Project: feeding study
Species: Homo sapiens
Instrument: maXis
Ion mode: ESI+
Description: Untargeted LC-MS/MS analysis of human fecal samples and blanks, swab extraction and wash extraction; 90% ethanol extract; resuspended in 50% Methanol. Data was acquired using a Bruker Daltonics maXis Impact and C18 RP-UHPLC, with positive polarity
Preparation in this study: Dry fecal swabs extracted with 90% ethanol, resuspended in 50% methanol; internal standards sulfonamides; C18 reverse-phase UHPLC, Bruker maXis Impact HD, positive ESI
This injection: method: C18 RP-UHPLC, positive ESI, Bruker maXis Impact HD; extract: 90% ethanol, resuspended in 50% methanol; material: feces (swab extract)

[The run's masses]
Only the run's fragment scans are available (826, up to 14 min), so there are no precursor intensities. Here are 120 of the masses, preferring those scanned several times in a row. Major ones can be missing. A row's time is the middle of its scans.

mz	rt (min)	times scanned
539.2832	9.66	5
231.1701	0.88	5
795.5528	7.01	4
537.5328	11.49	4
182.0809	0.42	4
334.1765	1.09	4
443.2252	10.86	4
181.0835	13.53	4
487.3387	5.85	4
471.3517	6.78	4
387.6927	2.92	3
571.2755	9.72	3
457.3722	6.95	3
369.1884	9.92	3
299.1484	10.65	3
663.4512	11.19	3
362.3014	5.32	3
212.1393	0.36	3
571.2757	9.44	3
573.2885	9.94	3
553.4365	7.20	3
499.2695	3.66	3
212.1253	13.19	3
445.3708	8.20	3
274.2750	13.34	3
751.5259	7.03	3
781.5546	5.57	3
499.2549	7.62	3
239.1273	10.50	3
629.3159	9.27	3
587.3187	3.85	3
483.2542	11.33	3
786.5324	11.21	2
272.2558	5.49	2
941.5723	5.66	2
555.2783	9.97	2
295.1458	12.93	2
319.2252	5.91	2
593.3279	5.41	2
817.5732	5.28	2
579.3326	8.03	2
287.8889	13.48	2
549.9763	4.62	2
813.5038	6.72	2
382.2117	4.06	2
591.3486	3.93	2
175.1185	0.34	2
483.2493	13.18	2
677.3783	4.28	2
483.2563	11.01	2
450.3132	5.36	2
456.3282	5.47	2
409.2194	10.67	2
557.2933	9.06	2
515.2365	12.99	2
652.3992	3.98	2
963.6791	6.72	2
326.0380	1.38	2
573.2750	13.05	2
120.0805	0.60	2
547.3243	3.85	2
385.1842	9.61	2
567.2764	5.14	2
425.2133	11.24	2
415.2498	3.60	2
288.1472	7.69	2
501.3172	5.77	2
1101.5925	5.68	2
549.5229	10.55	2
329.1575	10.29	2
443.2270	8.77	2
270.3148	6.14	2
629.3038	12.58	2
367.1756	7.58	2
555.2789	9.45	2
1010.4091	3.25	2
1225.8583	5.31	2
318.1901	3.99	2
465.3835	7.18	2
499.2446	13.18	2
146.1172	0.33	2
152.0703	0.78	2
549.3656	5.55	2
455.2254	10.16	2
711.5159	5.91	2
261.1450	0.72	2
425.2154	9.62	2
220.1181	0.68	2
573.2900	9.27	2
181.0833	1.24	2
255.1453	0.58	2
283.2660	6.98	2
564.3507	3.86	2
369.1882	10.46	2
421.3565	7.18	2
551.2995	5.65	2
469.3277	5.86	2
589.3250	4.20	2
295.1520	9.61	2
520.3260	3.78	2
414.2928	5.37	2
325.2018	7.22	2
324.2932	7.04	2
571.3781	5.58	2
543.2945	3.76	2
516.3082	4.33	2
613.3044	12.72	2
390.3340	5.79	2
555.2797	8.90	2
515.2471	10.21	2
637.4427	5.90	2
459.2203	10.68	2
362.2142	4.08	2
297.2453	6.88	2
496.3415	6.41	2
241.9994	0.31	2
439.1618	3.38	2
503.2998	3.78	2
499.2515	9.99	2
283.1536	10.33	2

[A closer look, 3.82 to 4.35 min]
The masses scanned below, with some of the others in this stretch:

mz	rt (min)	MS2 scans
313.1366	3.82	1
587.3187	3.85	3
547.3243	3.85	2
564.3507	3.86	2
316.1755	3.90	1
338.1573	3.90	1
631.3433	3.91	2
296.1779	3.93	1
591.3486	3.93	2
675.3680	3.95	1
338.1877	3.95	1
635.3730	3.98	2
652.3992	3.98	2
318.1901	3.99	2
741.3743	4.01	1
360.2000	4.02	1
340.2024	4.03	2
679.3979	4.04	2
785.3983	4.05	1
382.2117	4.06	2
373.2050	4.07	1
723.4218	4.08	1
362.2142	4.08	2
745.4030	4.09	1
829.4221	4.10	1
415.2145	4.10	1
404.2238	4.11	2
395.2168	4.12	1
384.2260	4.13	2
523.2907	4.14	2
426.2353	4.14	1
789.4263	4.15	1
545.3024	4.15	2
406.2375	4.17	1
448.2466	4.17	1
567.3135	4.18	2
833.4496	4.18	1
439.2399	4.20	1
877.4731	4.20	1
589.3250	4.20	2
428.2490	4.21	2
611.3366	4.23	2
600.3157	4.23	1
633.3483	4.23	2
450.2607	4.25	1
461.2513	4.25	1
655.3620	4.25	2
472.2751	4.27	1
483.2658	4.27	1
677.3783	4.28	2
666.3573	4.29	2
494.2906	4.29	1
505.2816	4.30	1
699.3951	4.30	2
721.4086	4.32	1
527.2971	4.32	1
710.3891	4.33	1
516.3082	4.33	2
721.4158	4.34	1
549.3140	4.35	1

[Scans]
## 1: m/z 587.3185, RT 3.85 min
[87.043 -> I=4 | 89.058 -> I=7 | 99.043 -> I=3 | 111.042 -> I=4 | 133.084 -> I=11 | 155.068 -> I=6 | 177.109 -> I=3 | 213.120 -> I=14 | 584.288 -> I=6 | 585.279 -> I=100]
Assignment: Ion formula probably C26H51O14+. A better scan would help confirm this. Some main peaks are unassigned, so the spectrum may be mixed.

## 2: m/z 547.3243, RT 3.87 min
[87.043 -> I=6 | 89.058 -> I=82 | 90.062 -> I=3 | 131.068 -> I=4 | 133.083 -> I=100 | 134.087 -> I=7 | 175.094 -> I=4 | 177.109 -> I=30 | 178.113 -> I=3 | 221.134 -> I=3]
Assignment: Composition C24H51O13+; not identified further. A better scan would help confirm this. Some main peaks are unassigned, so the spectrum may be mixed.

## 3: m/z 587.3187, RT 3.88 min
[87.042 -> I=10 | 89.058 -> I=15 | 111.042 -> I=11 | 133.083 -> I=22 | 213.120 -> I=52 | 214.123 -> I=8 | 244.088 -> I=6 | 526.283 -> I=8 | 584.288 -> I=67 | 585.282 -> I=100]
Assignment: Ion formula probably C26H51O14+. A better scan would help confirm this. Some main peaks are unassigned, so the spectrum may be mixed.

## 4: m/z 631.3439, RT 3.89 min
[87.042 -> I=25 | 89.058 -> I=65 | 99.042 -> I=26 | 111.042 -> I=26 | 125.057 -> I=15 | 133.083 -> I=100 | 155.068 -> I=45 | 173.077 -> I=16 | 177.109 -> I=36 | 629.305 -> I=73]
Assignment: Ion formula probably C28H55O15+. A better scan would help confirm this. Some main peaks are unassigned, so the spectrum may be mixed.

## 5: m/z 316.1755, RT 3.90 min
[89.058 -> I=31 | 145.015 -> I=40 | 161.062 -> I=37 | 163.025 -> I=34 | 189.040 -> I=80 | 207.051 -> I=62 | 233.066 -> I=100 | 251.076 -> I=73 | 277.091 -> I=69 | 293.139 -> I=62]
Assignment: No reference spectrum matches. No confident formula. Small ions: 89.058 C4H9O2+.

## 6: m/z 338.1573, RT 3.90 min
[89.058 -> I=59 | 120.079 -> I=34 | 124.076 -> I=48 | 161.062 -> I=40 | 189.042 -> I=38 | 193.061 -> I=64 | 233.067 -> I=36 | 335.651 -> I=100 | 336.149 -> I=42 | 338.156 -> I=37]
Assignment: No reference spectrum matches. No confident formula. Small ions: 89.058 C4H9O2+.

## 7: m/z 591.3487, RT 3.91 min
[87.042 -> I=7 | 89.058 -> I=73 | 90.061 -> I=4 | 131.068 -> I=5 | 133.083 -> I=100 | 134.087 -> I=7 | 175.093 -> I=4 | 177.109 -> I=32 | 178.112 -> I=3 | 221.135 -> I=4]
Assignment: Composition C26H55O14+; not identified further. A better scan would help confirm this. Some main peaks are unassigned, so the spectrum may be mixed.

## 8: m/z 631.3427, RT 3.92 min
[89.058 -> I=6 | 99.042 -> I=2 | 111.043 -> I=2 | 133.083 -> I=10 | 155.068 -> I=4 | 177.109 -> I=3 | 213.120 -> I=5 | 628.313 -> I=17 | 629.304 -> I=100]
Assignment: Ion formula probably C28H55O15+. A better scan would help confirm this. Some main peaks are unassigned, so the spectrum may be mixed.

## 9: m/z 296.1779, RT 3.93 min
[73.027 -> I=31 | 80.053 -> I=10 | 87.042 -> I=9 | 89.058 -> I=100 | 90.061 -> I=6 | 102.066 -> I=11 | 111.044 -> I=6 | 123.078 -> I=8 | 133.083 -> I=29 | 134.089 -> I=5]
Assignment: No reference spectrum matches. No confident formula. Small ions: 89.058 C4H9O2+, 87.042 C4H7O2+, 73.027 C3H5O2+.

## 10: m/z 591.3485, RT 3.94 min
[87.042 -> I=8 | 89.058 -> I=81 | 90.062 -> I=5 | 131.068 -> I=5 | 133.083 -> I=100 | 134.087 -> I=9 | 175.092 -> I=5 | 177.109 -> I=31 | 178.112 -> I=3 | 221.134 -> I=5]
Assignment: Composition C26H55O14+; not identified further. A better scan would help confirm this. Some main peaks are unassigned, so the spectrum may be mixed.

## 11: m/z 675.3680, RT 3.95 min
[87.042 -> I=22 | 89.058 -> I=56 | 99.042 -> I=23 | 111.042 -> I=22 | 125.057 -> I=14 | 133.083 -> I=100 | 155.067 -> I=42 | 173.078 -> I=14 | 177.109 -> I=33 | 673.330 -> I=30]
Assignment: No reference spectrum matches. No confident formula. Small ions: 89.058 C4H9O2+, 87.042 C4H7O2+.

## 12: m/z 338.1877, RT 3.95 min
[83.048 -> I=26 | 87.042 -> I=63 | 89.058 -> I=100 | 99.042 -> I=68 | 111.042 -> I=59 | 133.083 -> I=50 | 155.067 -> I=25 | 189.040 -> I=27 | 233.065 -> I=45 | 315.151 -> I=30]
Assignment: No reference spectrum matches. No confident formula. Small ions: 89.058 C4H9O2+, 87.042 C4H7O2+.

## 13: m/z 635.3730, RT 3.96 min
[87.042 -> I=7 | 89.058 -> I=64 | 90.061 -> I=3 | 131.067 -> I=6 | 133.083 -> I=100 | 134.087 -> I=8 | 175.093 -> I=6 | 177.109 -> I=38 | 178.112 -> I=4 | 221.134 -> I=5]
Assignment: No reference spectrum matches. No confident formula. Small ions: 89.058 C4H9O2+, 87.042 C4H7O2+.

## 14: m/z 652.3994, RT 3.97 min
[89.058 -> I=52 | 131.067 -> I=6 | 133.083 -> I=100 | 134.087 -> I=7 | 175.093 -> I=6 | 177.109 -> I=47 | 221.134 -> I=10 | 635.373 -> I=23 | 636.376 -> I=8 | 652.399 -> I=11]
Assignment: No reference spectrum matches. No confident formula. Losses from the precursor: NH3 to 635.373. Small ions: 89.058 C4H9O2+.

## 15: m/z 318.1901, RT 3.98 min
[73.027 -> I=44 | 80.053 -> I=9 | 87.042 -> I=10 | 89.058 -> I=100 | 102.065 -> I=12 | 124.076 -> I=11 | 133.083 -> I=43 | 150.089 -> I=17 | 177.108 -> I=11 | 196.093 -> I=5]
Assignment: Ion formula probably C15H28NO6+. The call may need more than this one scan. Confidence 0.53.
Peak assignments: m/z 73.027 C3H5O2+ | m/z 87.042 C4H7O2+ | m/z 89.058 C4H9O2+ | m/z 150.089 C9H12NO+

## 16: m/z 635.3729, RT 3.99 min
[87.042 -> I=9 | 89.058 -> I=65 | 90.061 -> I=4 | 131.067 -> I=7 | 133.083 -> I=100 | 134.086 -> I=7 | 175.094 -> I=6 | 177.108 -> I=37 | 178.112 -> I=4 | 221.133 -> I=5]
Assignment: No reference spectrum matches. No confident formula. Small ions: 89.058 C4H9O2+, 87.042 C4H7O2+.

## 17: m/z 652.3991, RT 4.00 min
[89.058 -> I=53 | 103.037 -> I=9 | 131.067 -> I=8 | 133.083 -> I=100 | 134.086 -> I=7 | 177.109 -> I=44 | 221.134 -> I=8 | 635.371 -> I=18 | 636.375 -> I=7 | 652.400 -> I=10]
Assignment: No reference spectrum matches. No confident formula. Losses from the precursor: NH3 to 635.371. Small ions: 89.058 C4H9O2+.

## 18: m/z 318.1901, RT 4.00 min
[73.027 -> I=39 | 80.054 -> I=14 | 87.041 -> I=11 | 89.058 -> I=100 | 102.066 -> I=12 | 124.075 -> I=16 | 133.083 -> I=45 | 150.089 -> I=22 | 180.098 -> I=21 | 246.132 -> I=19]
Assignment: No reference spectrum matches. No confident formula. Small ions: 89.058 C4H9O2+, 73.027 C3H5O2+.

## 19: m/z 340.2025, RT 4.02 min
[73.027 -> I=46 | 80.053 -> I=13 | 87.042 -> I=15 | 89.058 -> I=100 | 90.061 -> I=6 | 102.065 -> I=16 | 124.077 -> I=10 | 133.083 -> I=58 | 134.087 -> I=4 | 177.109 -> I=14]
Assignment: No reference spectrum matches. No confident formula. Small ions: 89.058 C4H9O2+, 87.042 C4H7O2+, 73.027 C3H5O2+.

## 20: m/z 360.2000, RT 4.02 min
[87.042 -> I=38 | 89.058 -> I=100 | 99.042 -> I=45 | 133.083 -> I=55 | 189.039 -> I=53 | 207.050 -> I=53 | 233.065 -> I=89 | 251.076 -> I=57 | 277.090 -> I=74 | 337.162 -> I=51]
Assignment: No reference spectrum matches. No confident formula. Small ions: 89.058 C4H9O2+, 87.042 C4H7O2+.

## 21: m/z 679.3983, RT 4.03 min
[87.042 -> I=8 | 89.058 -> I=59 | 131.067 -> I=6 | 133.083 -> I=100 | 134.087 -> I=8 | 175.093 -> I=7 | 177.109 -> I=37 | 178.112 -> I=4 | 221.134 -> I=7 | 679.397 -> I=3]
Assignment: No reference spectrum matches. No confident formula. Small ions: 89.058 C4H9O2+, 87.042 C4H7O2+.

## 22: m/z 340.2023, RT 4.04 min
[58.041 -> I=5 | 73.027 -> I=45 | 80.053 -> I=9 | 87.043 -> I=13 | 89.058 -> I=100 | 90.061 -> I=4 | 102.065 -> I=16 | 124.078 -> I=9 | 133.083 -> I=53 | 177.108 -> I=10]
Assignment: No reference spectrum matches. No confident formula. Small ions: 89.058 C4H9O2+, 87.043 C4H7O2+, 73.027 C3H5O2+.

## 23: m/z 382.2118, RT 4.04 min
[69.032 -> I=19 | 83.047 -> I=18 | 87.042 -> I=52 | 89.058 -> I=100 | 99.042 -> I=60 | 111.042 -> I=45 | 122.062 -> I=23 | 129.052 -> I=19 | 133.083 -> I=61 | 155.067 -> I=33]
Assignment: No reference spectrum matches. No confident formula. Small ions: 89.058 C4H9O2+, 87.042 C4H7O2+.

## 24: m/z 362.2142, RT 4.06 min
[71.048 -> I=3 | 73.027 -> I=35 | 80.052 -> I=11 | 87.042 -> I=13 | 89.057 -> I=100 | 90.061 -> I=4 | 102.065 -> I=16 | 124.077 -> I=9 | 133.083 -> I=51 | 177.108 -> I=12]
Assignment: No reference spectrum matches. No confident formula. Small ions: 89.057 C4H9O2+, 87.042 C4H7O2+, 73.027 C3H5O2+.

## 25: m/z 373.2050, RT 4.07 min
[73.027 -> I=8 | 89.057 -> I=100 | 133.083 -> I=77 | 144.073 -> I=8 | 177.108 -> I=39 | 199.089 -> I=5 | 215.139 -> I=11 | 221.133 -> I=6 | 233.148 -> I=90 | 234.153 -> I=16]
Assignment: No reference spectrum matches. No confident formula. Small ions: 89.057 C4H9O2+, 73.027 C3H5O2+.

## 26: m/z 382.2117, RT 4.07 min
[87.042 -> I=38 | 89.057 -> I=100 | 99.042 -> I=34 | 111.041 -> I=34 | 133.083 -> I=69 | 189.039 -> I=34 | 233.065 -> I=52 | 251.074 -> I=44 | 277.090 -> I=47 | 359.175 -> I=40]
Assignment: Ion formula probably C20H29N3NaO3+. Another ion of the same compound would help confirm this. Confidence 0.61.
Peak assignments: m/z 111.041 C4H8NaO2+

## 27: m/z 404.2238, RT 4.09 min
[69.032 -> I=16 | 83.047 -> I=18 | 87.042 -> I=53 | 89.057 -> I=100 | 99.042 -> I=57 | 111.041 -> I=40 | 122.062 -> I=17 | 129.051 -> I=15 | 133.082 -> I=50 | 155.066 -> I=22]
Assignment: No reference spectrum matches. No confident formula. Small ions: 87.042 C4H7O2+.

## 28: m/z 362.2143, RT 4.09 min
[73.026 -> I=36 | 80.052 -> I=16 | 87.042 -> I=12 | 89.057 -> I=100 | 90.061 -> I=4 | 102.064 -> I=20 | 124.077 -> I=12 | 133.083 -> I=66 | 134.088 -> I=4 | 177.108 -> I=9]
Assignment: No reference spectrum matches. No confident formula. Small ions: 124.077 C7H10NO+, 102.064 C3H8N3O+, 89.057 C4H9O2+, 87.042 C4H7O2+.

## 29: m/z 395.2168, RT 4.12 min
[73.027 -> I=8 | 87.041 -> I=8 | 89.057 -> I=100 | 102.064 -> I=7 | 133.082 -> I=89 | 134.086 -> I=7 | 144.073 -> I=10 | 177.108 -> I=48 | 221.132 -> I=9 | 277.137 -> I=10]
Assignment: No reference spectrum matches. No confident formula. Small ions: 102.064 C3H8N3O+, 73.027 C3H5O2+.

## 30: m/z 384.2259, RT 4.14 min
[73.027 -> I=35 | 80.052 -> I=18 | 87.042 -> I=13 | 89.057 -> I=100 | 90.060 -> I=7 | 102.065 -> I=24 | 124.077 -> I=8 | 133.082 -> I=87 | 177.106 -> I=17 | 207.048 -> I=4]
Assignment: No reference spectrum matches. No confident formula. Small ions: 89.057 C4H9O2+, 73.027 C3H5O2+.

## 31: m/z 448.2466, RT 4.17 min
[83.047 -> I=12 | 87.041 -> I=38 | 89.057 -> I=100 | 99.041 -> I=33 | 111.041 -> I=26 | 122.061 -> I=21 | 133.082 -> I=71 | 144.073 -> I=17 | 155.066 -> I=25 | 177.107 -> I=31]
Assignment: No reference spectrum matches. No confident formula.

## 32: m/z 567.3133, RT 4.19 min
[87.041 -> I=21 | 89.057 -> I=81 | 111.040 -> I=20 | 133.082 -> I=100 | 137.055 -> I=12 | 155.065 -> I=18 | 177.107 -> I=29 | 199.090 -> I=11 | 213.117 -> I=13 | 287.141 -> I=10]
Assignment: Ion formula probably C25H52NaO10S+. The call may need more than this one scan.

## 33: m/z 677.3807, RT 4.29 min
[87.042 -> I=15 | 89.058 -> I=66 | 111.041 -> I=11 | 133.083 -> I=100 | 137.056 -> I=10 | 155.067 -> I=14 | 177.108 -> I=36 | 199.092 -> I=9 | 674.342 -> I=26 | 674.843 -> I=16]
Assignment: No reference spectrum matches. No confident formula. Small ions: 89.058 C4H9O2+, 87.042 C4H7O2+.

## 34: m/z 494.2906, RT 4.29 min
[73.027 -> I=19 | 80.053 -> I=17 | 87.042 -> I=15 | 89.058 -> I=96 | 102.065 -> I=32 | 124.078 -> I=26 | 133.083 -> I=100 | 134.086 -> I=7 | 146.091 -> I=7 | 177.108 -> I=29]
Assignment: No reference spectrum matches. No confident formula. Small ions: 89.058 C4H9O2+, 87.042 C4H7O2+, 73.027 C3H5O2+.

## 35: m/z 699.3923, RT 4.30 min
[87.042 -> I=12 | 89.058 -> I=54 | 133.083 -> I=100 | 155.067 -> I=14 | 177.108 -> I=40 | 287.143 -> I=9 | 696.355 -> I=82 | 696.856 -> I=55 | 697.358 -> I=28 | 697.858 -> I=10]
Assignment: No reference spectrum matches. No confident formula. Small ions: 89.058 C4H9O2+, 87.042 C4H7O2+.

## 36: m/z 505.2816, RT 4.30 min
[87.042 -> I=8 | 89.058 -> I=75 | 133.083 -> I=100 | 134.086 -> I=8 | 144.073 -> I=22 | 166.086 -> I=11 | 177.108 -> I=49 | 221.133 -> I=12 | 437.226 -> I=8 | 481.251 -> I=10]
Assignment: Composition C21H45O13+; not identified further. Some main peaks are unassigned, so the spectrum may be mixed.

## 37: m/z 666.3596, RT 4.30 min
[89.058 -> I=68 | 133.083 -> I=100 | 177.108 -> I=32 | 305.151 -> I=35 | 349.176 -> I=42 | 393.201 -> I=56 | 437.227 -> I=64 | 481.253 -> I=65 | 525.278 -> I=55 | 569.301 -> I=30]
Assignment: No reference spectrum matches. No confident formula. Small ions: 89.058 C4H9O2+.

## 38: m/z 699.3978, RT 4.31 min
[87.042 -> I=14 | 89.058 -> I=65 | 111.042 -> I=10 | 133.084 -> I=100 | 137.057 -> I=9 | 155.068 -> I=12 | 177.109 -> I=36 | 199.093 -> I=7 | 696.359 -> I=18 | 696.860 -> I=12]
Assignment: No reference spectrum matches. No confident formula. Small ions: 89.058 C4H9O2+, 87.042 C4H7O2+.

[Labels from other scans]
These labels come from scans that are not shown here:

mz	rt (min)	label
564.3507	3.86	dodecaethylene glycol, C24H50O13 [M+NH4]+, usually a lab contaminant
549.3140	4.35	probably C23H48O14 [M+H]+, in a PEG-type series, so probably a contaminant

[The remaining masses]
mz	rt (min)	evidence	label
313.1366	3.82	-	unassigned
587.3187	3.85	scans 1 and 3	tentatively C26H51O14+ (the spectrum may be mixed), in a PEG-type series, so probably a contaminant
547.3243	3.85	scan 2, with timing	probably [M+H]+ of the molecule that gives 564.3507 (dodecaethylene glycol), usually a lab contaminant
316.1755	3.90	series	probably an ethoxylated polymer, in a series with steps of C2H4O
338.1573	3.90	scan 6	unassigned
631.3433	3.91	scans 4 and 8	tentatively C28H55O15+ (the spectrum may be mixed), in a PEG-type series, so probably a contaminant
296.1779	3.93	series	probably an ethoxylated polymer, in a series with steps of C2H4O
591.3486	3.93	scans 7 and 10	probably C26H55O14+ (the spectrum may be mixed), in a PEG-type series, so probably a contaminant
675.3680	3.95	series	probably an ethoxylated polymer, in a series with steps of C2H4O
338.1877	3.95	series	probably an ethoxylated polymer, in a series with steps of C2H4O
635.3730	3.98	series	probably an ethoxylated polymer, in a series with steps of C2H4O
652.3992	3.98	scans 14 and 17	unassigned
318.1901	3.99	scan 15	tentatively C15H28NO6+, in a PEG-type series, so probably a contaminant
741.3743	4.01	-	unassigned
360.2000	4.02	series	probably an ethoxylated polymer, in a series with steps of C2H4O
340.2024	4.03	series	probably an ethoxylated polymer, in a series with steps of C2H4O
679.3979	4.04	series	probably an ethoxylated polymer, in a series with steps of C2H4O
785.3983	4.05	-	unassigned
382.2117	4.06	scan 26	tentatively C20H29N3NaO3+
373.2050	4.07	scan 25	unassigned
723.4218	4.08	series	probably an ethoxylated polymer, in a series with steps of C2H4O
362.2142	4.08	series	probably an ethoxylated polymer, in a series with steps of C2H4O
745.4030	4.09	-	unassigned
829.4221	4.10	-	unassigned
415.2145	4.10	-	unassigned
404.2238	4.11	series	probably an ethoxylated polymer, in a series with steps of C2H4O
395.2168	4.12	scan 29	unassigned
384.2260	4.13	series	probably an ethoxylated polymer, in a series with steps of C2H4O
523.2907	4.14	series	probably an ethoxylated polymer, in a series with steps of C2H4O
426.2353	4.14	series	probably an ethoxylated polymer, in a series with steps of C2H4O
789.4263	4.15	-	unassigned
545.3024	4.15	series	probably an ethoxylated polymer, in a series with steps of C2H4O
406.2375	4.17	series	probably an ethoxylated polymer, in a series with steps of C2H4O
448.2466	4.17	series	probably an ethoxylated polymer, in a series with steps of C2H4O
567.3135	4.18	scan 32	tentatively C25H52NaO10S+, in a PEG-type series, so probably a contaminant
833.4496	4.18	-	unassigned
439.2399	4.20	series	probably an ethoxylated polymer, in a series with steps of C2H4O
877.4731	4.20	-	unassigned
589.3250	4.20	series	probably an ethoxylated polymer, in a series with steps of C2H4O
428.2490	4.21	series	probably an ethoxylated polymer, in a series with steps of C2H4O
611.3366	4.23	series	probably an ethoxylated polymer, in a series with steps of C2H4O
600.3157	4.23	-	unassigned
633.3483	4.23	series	probably an ethoxylated polymer, in a series with steps of C2H4O
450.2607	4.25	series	probably an ethoxylated polymer, in a series with steps of C2H4O
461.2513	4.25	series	probably an ethoxylated polymer, in a series with steps of C2H4O
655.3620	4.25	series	probably an ethoxylated polymer, in a series with steps of C2H4O
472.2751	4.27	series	probably an ethoxylated polymer, in a series with steps of C2H4O
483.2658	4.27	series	probably an ethoxylated polymer, in a series with steps of C2H4O
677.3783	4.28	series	probably an ethoxylated polymer, in a series with steps of C2H4O
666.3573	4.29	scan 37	unassigned
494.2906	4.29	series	probably an ethoxylated polymer, in a series with steps of C2H4O
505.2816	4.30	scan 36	probably C21H45O13+ (the spectrum may be mixed), in a PEG-type series, so probably a contaminant
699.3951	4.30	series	probably an ethoxylated polymer, in a series with steps of C2H4O
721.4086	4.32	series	probably an ethoxylated polymer, in a series with steps of C2H4O
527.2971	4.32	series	probably an ethoxylated polymer, in a series with steps of C2H4O
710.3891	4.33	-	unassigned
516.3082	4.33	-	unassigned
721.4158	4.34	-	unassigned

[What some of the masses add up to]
- At 3.86 min, 2 masses probably come from one molecule, dodecaethylene glycol (C24H50O13), usually a lab contaminant: 564.3507 [M+NH4]+ and 547.3243 [M+H]+.